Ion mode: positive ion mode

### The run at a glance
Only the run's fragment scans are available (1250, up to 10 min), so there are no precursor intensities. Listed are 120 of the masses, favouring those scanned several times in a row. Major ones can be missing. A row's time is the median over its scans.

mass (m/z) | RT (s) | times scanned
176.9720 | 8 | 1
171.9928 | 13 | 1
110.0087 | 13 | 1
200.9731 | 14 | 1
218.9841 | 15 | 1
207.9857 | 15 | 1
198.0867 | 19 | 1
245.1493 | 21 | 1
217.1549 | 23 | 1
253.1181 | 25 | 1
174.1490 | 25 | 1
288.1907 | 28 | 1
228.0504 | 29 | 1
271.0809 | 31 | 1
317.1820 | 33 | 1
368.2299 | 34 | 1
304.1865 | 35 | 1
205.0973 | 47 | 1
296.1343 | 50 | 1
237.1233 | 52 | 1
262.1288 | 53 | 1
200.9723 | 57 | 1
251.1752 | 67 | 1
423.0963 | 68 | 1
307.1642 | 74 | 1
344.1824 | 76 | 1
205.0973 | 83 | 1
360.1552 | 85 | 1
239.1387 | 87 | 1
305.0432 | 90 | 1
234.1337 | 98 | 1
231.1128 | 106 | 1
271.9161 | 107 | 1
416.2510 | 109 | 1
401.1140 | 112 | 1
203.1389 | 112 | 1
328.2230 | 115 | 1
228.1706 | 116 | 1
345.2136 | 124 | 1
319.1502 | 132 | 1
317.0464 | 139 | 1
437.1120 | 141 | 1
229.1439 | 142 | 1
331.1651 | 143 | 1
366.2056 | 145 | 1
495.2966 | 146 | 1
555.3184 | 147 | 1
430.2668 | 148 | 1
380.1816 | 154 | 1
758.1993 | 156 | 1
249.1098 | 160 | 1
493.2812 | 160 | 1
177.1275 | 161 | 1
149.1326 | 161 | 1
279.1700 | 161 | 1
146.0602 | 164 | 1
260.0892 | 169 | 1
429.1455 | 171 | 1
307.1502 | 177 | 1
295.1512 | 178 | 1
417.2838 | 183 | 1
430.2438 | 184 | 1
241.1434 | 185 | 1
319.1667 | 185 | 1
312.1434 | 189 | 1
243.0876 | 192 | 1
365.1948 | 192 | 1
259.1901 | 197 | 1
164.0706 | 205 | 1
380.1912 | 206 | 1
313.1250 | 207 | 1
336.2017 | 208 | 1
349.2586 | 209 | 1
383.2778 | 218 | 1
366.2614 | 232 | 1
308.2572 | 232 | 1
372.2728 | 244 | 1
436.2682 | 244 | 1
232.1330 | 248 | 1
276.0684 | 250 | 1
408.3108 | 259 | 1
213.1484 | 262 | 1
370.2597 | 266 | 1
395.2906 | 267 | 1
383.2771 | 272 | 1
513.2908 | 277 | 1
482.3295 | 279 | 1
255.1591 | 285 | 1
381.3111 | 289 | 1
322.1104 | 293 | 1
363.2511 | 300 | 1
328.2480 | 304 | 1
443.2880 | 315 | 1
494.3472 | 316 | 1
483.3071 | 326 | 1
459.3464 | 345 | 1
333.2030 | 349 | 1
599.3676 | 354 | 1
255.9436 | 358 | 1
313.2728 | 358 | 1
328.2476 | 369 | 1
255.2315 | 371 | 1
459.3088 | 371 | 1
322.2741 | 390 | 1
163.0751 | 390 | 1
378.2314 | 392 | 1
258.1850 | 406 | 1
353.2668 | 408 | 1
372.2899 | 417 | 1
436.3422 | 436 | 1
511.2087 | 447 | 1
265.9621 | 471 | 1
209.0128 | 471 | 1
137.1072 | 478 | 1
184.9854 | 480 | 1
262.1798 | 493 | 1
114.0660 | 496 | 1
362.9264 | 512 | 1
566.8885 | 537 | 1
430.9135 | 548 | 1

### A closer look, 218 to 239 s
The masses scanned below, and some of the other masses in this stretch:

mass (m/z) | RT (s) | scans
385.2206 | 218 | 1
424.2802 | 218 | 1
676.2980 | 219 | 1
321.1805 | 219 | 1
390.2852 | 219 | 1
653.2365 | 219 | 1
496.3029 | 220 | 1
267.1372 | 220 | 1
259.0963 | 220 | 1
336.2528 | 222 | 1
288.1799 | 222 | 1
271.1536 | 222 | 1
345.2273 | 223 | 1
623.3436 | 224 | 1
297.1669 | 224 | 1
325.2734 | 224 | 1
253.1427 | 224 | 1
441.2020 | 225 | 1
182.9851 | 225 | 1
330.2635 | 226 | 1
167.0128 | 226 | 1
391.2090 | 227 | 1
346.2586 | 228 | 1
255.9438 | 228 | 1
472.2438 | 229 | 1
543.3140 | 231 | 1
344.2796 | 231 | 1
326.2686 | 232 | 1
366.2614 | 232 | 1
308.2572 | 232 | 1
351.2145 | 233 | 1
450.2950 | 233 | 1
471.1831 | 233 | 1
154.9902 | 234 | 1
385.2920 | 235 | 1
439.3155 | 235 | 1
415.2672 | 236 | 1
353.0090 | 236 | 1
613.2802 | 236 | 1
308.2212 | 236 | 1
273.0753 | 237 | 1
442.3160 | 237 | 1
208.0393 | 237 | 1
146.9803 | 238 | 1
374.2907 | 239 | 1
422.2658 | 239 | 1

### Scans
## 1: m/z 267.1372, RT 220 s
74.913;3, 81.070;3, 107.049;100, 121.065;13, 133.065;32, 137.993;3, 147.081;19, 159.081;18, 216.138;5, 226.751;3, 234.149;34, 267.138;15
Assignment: Ion C18H19O2+, likely [M+H]+ of C18H18O2; structure open. Estimated probability 0.76.
Chance of each structure for C18H18O2 [M+H]+:
4b,5,6,10b,11,12-hexahydrochrysene-2,8-diol, Oc1ccc2c(c1)CCC1c3ccc(O)cc3CCC21, p=8%
Oc1ccc2c(c1)CCC1(C2)Cc2ccc(O)cc2C1, p=5%
Oc1ccc2c(c1)CC1(CC2)Cc2ccc(O)cc2C1, p=4%
not listed, p=83%
Fragment ions:
m/z 267.138 precursor
m/z 159.081 C11H11O+
m/z 147.081 C10H11O+
m/z 133.065 C9H9O+
m/z 121.065 C8H9O+
m/z 107.049 C7H7O+

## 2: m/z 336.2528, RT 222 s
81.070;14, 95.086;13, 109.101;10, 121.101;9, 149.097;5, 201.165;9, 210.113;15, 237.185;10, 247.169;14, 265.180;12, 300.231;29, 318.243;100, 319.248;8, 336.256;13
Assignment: Ion formula C20H34NO3+; adduct and structure open. Estimated probability 1.00.
Fragment ions:
m/z 336.256 precursor
m/z 318.243 C20H32NO2+ loss of H2O
m/z 300.231 C20H30NO+ loss of 2 H2O
m/z 265.180 C16H25O3+ loss of C4H9N
m/z 247.169 C16H23O2+ loss of C4H11NO
m/z 237.185 C15H25O2+ loss of C5H9NO
m/z 210.113 C11H16NO3+
m/z 201.165 C15H21+
m/z 149.097 C10H13O+
m/z 121.101 C9H13+
m/z 109.101 C8H13+
m/z 95.086 C7H11+
m/z 81.070 C6H9+

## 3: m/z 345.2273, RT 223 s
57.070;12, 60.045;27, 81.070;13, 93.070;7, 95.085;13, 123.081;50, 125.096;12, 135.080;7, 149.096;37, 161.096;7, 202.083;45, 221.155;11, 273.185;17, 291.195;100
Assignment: Ion C18H33O6+, likely [M+H]+ of C18H32O6; structure open. Estimated probability 0.88.
Chance of each structure for C18H32O6 [M+H]+:
delta14-10-PhytoF, CCC(O)C=CC1OC(C(O)CCCCCCCC(=O)O)CC1O, p=6%
FA 18:2+4O, CCC(O)C1CC(O)C(C=CC(O)CCCCCCCC(=O)O)O1, p=5%
delta14-9-PhytoF, CCC(O)C=CC(O)C1CC(O)C(CCCCCCCC(=O)O)O1, p=4%
not listed, p=85%
Fragment ions:
m/z 291.195 C18H27O3+ loss of 3 H2O
m/z 273.185 C18H25O2+
m/z 161.096 C11H13O+
m/z 149.096 C10H13O+
m/z 135.080 C9H11O+
m/z 125.096 C8H13O+
m/z 123.081 C8H11O+
m/z 95.085 C7H11+
m/z 93.070 C7H9+
m/z 81.070 C6H9+
m/z 57.070 C4H9+

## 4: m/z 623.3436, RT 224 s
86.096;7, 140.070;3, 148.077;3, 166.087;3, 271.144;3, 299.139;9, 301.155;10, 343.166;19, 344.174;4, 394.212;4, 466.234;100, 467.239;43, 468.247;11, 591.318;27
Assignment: Ion formula probably C34H47N4O7+. Estimated probability 0.66.
Fragment ions:
m/z 591.318 C33H43N4O6+ loss of CH4O
m/z 466.234 C26H32N3O5+
m/z 394.212 C23H28N3O3+
m/z 343.166 C19H23N2O4+
m/z 301.155 C17H21N2O3+
m/z 299.139 C17H19N2O3+
m/z 86.096 C5H12N+

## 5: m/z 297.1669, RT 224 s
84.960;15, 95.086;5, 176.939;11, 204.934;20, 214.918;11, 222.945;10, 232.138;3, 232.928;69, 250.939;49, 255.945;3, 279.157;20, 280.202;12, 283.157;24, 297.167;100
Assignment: Ion C14H26NaO5+, likely [M+Na]+ of C14H26O5; structure open. Much of the strong signal is not assigned to this ion.

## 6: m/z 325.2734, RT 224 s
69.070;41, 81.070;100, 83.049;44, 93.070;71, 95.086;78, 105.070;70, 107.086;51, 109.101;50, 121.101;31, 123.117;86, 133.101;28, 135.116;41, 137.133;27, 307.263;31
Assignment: Ion formula C20H37O3+; adduct and structure open. Estimated probability 0.99.
Fragment ions:
m/z 307.263 C20H35O2+ loss of H2O
m/z 137.133 C10H17+
m/z 135.116 C10H15+
m/z 133.101 C10H13+
m/z 123.117 C9H15+
m/z 121.101 C9H13+
m/z 109.101 C8H13+
m/z 107.086 C8H11+
m/z 105.070 C8H9+
m/z 95.086 C7H11+
m/z 93.070 C7H9+
m/z 83.049 C5H7O+
m/z 81.070 C6H9+
m/z 69.070 C5H9+

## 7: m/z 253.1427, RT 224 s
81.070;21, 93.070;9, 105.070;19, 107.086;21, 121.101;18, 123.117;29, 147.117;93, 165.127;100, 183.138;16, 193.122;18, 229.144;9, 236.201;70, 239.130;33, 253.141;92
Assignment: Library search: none. Formula: undetermined. Losses from the precursor: C2H4O2 to 193.122, C5H8O4 to 121.101, C6H10O4 to 107.086. By mass alone: 147.117 C11H15+, 123.117 C9H15+, 121.101 C9H13+, 107.086 C8H11+, 105.070 C8H9+, 93.070 C7H9+, 81.070 C6H9+.

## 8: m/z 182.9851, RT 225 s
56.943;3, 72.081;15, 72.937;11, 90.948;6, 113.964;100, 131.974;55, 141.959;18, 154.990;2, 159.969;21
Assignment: Reads as inorganic or metal-containing ion. Estimated probability 0.80.

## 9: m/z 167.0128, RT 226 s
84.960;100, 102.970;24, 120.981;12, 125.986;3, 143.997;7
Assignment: Reads as inorganic or metal-containing ion. Estimated probability 0.80.

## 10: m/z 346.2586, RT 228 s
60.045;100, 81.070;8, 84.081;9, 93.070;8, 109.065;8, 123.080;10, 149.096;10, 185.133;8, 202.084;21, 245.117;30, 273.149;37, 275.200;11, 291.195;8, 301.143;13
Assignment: Ion formula probably C18H36NO5+. This scan alone may not settle the call. Estimated probability 0.73.
Fragment ions:
m/z 275.200 C18H27O2+
m/z 185.133 C14H17+
m/z 149.096 C10H13O+
m/z 123.080 C8H11O+
m/z 109.065 C7H9O+
m/z 93.070 C7H9+
m/z 84.081 C5H10N+
m/z 81.070 C6H9+
m/z 60.045 C2H6NO+

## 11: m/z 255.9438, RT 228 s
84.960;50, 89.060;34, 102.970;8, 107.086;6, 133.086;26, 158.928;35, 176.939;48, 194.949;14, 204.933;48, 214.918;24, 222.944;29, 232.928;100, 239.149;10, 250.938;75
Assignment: Reads as inorganic or metal-containing ion. Estimated probability 0.80.

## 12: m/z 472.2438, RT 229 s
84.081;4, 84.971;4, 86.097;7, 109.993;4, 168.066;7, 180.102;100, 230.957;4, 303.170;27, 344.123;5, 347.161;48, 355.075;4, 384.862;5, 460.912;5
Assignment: Ion formula probably C25H34N3O6+. This ion alone may not settle the call. Estimated probability 0.78.
Fragment ions:
m/z 347.161 C18H23N2O5+
m/z 344.123 C17H18N3O5+
m/z 303.170 C17H23N2O3+
m/z 180.102 C10H14NO2+
m/z 168.066 C8H10NO3+
m/z 86.097 C5H12N+
m/z 84.081 C5H10N+

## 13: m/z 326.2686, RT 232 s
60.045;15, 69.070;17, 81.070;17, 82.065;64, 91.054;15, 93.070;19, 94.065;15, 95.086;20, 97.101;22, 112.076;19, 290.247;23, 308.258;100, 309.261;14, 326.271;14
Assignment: Ion formula C19H36NO3+; adduct and structure open. Estimated probability 0.99.
Fragment ions:
m/z 326.271 precursor
m/z 308.258 C19H34NO2+ loss of H2O
m/z 290.247 C19H32NO+ loss of 2 H2O
m/z 112.076 C6H10NO+
m/z 97.101 C7H13+
m/z 95.086 C7H11+
m/z 94.065 C6H8N+
m/z 93.070 C7H9+
m/z 91.054 C7H7+
m/z 82.065 C5H8N+
m/z 81.070 C6H9+
m/z 69.070 C5H9+
m/z 60.045 C2H6NO+

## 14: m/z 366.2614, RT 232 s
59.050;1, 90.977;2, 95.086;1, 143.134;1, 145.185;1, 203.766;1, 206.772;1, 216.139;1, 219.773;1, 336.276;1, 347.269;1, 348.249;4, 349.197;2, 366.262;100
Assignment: Ion formula probably C19H37NNaO4+. This scan alone may not settle the call.

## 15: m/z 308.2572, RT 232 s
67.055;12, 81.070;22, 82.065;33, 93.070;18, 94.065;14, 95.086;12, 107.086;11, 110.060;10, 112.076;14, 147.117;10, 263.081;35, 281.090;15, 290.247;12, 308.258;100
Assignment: Ion formula probably C19H34NO2+. This scan alone may not settle the call. Estimated probability 0.88.
Fragment ions:
m/z 308.258 precursor
m/z 290.247 C19H32NO+ loss of H2O
m/z 147.117 C11H15+
m/z 107.086 C8H11+
m/z 95.086 C7H11+
m/z 93.070 C7H9+
m/z 81.070 C6H9+
m/z 67.055 C5H7+

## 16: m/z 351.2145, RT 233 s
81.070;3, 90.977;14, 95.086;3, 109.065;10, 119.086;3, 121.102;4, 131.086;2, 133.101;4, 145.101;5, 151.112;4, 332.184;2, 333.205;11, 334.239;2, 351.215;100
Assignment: Ion formula probably C20H31O5+. This scan alone may not settle the call. Estimated probability 0.86.
Fragment ions:
m/z 351.215 precursor
m/z 333.205 C20H29O4+ loss of H2O
m/z 151.112 C10H15O+
m/z 145.101 C11H13+
m/z 133.101 C10H13+
m/z 131.086 C10H11+
m/z 121.102 C9H13+
m/z 119.086 C9H11+
m/z 109.065 C7H9O+
m/z 95.086 C7H11+
m/z 81.070 C6H9+

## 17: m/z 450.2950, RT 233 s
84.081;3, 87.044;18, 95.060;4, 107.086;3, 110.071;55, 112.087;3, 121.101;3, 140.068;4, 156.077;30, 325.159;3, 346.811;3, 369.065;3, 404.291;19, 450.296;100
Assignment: Ion formula probably C24H40N3O5+. Estimated probability 0.58.
Fragment ions:
m/z 450.296 precursor
m/z 404.291 C23H38N3O3+ loss of CH2O2
m/z 156.077 C6H10N3O2+
m/z 121.101 C9H13+
m/z 112.087 C5H10N3+
m/z 110.071 C5H8N3+
m/z 107.086 C8H11+
m/z 95.060 C5H7N2+
m/z 87.044 C4H7O2+
m/z 84.081 C5H10N+

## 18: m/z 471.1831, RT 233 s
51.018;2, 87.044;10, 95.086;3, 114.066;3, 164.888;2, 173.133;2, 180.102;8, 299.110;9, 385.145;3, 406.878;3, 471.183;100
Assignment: Ion C20H32NaO11+, likely [M+Na]+ of C20H32O11; structure open. This ion alone may not settle the call. Estimated probability 0.77.
Fragment ions:
m/z 471.183 precursor
m/z 385.145 C16H26NaO9+ loss of C4H6O2
m/z 299.110 C12H20NaO7+
m/z 173.133 C13H17+
m/z 95.086 C7H11+
m/z 87.044 C4H7O2+

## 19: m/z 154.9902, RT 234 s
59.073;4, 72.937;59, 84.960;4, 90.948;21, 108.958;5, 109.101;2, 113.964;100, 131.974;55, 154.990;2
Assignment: Reads as inorganic or metal-containing ion. Estimated probability 0.80.

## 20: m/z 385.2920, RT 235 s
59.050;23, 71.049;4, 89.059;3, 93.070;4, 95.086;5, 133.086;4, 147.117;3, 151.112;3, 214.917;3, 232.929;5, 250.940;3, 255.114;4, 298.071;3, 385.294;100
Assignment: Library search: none. Formula: undetermined. By mass alone: 151.112 C10H15O+, 147.117 C11H15+, 95.086 C7H11+, 93.070 C7H9+, 89.059 C4H9O2+, 71.049 C4H7O+, 59.050 C3H7O+.

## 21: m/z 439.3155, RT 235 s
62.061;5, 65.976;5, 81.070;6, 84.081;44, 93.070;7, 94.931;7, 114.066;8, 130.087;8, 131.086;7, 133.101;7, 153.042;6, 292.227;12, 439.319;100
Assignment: Ion C24H43N2O5+, likely [M+H]+ of C24H42N2O5; structure open. This scan alone may not settle the call. Estimated probability 0.75.
Fragment ions:
m/z 439.319 precursor
m/z 292.227 C18H30NO2+
m/z 153.042 C7H7NO3+•
m/z 133.101 C10H13+
m/z 131.086 C10H11+
m/z 130.087 C6H12NO2+
m/z 93.070 C7H9+
m/z 84.081 C5H10N+
m/z 81.070 C6H9+
m/z 62.061 C2H8NO+

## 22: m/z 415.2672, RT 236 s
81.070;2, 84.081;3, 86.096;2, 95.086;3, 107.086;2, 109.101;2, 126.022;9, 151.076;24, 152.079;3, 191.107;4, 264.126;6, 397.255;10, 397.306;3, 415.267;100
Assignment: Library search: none. Formula: undetermined. By mass alone: 109.101 C8H13+, 107.086 C8H11+, 95.086 C7H11+, 86.096 C5H12N+, 84.081 C5H10N+, 81.070 C6H9+.

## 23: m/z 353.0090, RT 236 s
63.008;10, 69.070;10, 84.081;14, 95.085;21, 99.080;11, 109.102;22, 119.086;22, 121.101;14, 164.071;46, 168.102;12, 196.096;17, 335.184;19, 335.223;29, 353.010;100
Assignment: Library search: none. Formula: undetermined. By mass alone: 121.101 C9H13+, 119.086 C9H11+, 109.102 C8H13+, 95.085 C7H11+, 84.081 C5H10N+, 69.070 C5H9+. Commonly read as 84.081 (lysine or pipecolate immonium), though other structures fit.

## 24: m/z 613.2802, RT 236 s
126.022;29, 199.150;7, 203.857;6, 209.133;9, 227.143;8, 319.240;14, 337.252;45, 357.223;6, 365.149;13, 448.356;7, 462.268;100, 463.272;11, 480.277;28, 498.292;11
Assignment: [M+NH4]+ of C26H45NO10S2; a weak lead is 3-Sulfocholyltaurine, CC(CCC(=O)NCCS(=O)(=O)O)C1CCC2C3C(O)CC4CC(OS(=O)(=O)O)CCC4(C)C3CC(O)C12C or something close to it. Estimated probability 0.52.
Chance of each structure for C26H45NO10S2 [M+NH4]+:
3-Sulfocholyltaurine, CC(CCC(=O)NCCS(=O)(=O)O)C1CCC2C3C(O)CC4CC(OS(=O)(=O)O)CCC4(C)C3CC(O)C12C, p=28%
CC(CCC(=O)NCCS(=O)(=O)O)C1CCC2C3C(OS(=O)(=O)O)CC4CC(O)CCC4(C)C3CC(O)C12C, p=14%
CC(CCC(=O)NCCS(=O)(=O)O)C1CCC2C3C(O)CC4CC(O)CCC4(C)C3CC(OS(=O)(=O)O)C12C (in silico), p=3%
not listed, p=55%
Fragment ions:
m/z 498.292 C23H48NO6S2+
m/z 462.268 C22H40NO9+
m/z 319.240 C16H35N2O2S+
m/z 227.143 C16H19O+
m/z 209.133 C16H17+
m/z 126.022 C2H8NO3S+

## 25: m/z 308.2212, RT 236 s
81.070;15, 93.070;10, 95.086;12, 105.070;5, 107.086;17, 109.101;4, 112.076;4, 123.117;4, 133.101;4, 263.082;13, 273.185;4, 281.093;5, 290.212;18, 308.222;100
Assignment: Ion formula C18H30NO3+; adduct and structure open. Estimated probability 0.98.
Fragment ions:
m/z 308.222 precursor
m/z 290.212 C18H28NO2+ loss of H2O
m/z 273.185 C18H25O2+ loss of H2O + NH3
m/z 133.101 C10H13+
m/z 123.117 C9H15+
m/z 112.076 C6H10NO+
m/z 109.101 C8H13+
m/z 107.086 C8H11+
m/z 105.070 C8H9+
m/z 95.086 C7H11+
m/z 93.070 C7H9+
m/z 81.070 C6H9+

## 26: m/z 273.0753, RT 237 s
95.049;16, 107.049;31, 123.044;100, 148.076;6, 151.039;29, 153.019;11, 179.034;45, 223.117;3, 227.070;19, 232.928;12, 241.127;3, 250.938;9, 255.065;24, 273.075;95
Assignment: [M+H]+ of C15H12O5; best candidate, uncertain: BIDD:ER0071, O=C1c2c(O)cc(O)cc2OCC1c1ccc(O)cc1. Estimated probability 0.51.
Chance of each structure for C15H12O5 [M+H]+:
BIDD:ER0071, O=C1c2c(O)cc(O)cc2OCC1c1ccc(O)cc1, p=51%
6-Hydroxydihydrodaidzein, O=C1c2cc(O)c(O)cc2OCC1c1ccc(O)cc1, p=18%
8-Hydroxydihydrodaidzein, O=C1c2ccc(O)c(O)c2OCC1c1ccc(O)cc1, p=5%
7,8-dihydroxy-3-(4-hydroxyphenyl)-3,4-dihydrochromen-2-one, O=C1Oc2c(ccc(O)c2O)CC1c1ccc(O)cc1, p=4%
not listed, p=22%
Fragment ions:
m/z 273.075 precursor
m/z 255.065 C15H11O4+ loss of H2O
m/z 227.070 C14H11O3+ loss of CH2O2
m/z 179.034 C9H7O4+ loss of C6H6O
m/z 153.019 C7H5O4+
m/z 151.039 C8H7O3+
m/z 123.044 C7H7O2+
m/z 107.049 C7H7O+
m/z 95.049 C6H7O+

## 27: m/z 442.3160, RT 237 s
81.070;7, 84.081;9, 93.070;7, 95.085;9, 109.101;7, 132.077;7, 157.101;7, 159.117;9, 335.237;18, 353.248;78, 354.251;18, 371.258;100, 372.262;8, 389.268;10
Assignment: [M+NH4]+ of C24H40O6; best candidate, uncertain: CC(CCC(=O)O)C1CCC2C3C(O)C(O)C4CC(O)CCC4(C)C3CC(O)C12C. Estimated probability 0.66. Likely class: Steroids and steroid derivatives.
Chance of each structure for C24H40O6 [M+NH4]+:
CC(CCC(=O)O)C1CCC2C3C(O)C(O)C4CC(O)CCC4(C)C3CC(O)C12C, p=66%
CC(CCC(=O)O)C1CCC2C3C(O)CC4(O)CC(O)CCC4(C)C3CC(O)C12C, p=4%
2b-Hydroxycholate, CC(CCC(=O)O)C1CCC2C3C(O)CC4CC(O)C(O)CC4(C)C3CC(O)C12C, p=3%
not listed, p=27%
Fragment ions:
m/z 389.268 C24H37O4+ loss of 2 H2O + NH3
m/z 371.258 C24H35O3+
m/z 353.248 C24H33O2+
m/z 159.117 C12H15+
m/z 157.101 C12H13+
m/z 109.101 C8H13+
m/z 95.085 C7H11+
m/z 93.070 C7H9+
m/z 81.070 C6H9+

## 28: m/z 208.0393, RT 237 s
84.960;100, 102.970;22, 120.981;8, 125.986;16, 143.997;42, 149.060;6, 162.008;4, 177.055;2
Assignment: Probably not a sample metabolite as such: calcium adduct ion, CaC7H10N3O2+. Estimated probability 0.80.

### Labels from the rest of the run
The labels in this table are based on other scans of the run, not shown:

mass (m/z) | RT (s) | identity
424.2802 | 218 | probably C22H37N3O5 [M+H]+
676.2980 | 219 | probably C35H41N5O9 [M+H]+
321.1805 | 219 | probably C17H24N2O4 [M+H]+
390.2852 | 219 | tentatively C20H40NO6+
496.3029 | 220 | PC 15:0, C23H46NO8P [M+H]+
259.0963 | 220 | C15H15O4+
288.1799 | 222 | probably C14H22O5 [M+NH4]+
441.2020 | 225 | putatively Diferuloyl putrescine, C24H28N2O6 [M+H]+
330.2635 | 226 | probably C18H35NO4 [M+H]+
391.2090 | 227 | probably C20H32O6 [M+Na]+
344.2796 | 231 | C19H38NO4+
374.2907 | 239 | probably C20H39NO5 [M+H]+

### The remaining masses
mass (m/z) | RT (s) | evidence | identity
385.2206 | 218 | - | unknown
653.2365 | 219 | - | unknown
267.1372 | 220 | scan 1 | probably C18H18O2 [M+H]+
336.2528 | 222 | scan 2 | C20H34NO3+
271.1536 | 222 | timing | probably [M+H]+ of the molecule that gives 288.1799 (C14H22O5)
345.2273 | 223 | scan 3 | probably C18H32O6 [M+H]+
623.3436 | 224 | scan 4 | tentatively C34H47N4O7+
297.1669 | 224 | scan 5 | probably C14H26O5 [M+Na]+ (the spectrum may be mixed)
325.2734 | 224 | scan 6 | C20H37O3+
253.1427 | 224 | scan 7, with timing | probably [M+H-H2O]+ of the molecule that gives 288.1799 (C14H22O5)
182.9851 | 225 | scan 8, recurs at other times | probably an inorganic or metal-containing ion (perhaps background, or a peak's tail)
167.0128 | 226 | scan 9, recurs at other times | probably an inorganic or metal-containing ion (perhaps background, or a peak's tail)
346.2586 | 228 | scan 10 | tentatively C18H36NO5+
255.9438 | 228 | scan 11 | probably an inorganic or metal-containing ion
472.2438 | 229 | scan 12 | tentatively C25H34N3O6+
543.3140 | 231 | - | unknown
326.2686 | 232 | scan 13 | C19H36NO3+
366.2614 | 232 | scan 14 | tentatively C19H37NNaO4+
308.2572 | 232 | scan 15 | tentatively C19H34NO2+
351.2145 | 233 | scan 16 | tentatively C20H31O5+
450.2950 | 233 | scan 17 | tentatively C24H40N3O5+
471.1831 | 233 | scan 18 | probably C20H32O11 [M+Na]+
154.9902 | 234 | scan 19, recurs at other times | probably an inorganic or metal-containing ion (perhaps background, or a peak's tail)
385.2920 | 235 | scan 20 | unknown
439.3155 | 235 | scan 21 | probably C24H42N2O5 [M+H]+
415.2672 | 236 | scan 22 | unknown
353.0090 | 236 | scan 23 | unknown
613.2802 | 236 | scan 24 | tentatively 3-Sulfocholyltaurine or an isomer, C26H45NO10S2 [M+NH4]+
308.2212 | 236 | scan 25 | C18H30NO3+
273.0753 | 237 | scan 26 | tentatively BIDD:ER0071, C15H12O5 [M+H]+
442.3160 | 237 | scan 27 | tentatively CC(CCC(=O)O)C1CCC2C3C(O)C(O)C4CC(O)CCC4(C)C3CC(O)C12C, C24H40O6 [M+NH4]+
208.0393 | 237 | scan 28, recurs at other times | probably a calcium adduct ion (perhaps background, or a peak's tail)
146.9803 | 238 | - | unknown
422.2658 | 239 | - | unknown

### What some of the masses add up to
- At 222 s, 3 masses probably come from one molecule, C14H22O5: 288.1799 [M+NH4]+, 271.1536 [M+H]+ and 253.1427 [M+H-H2O]+.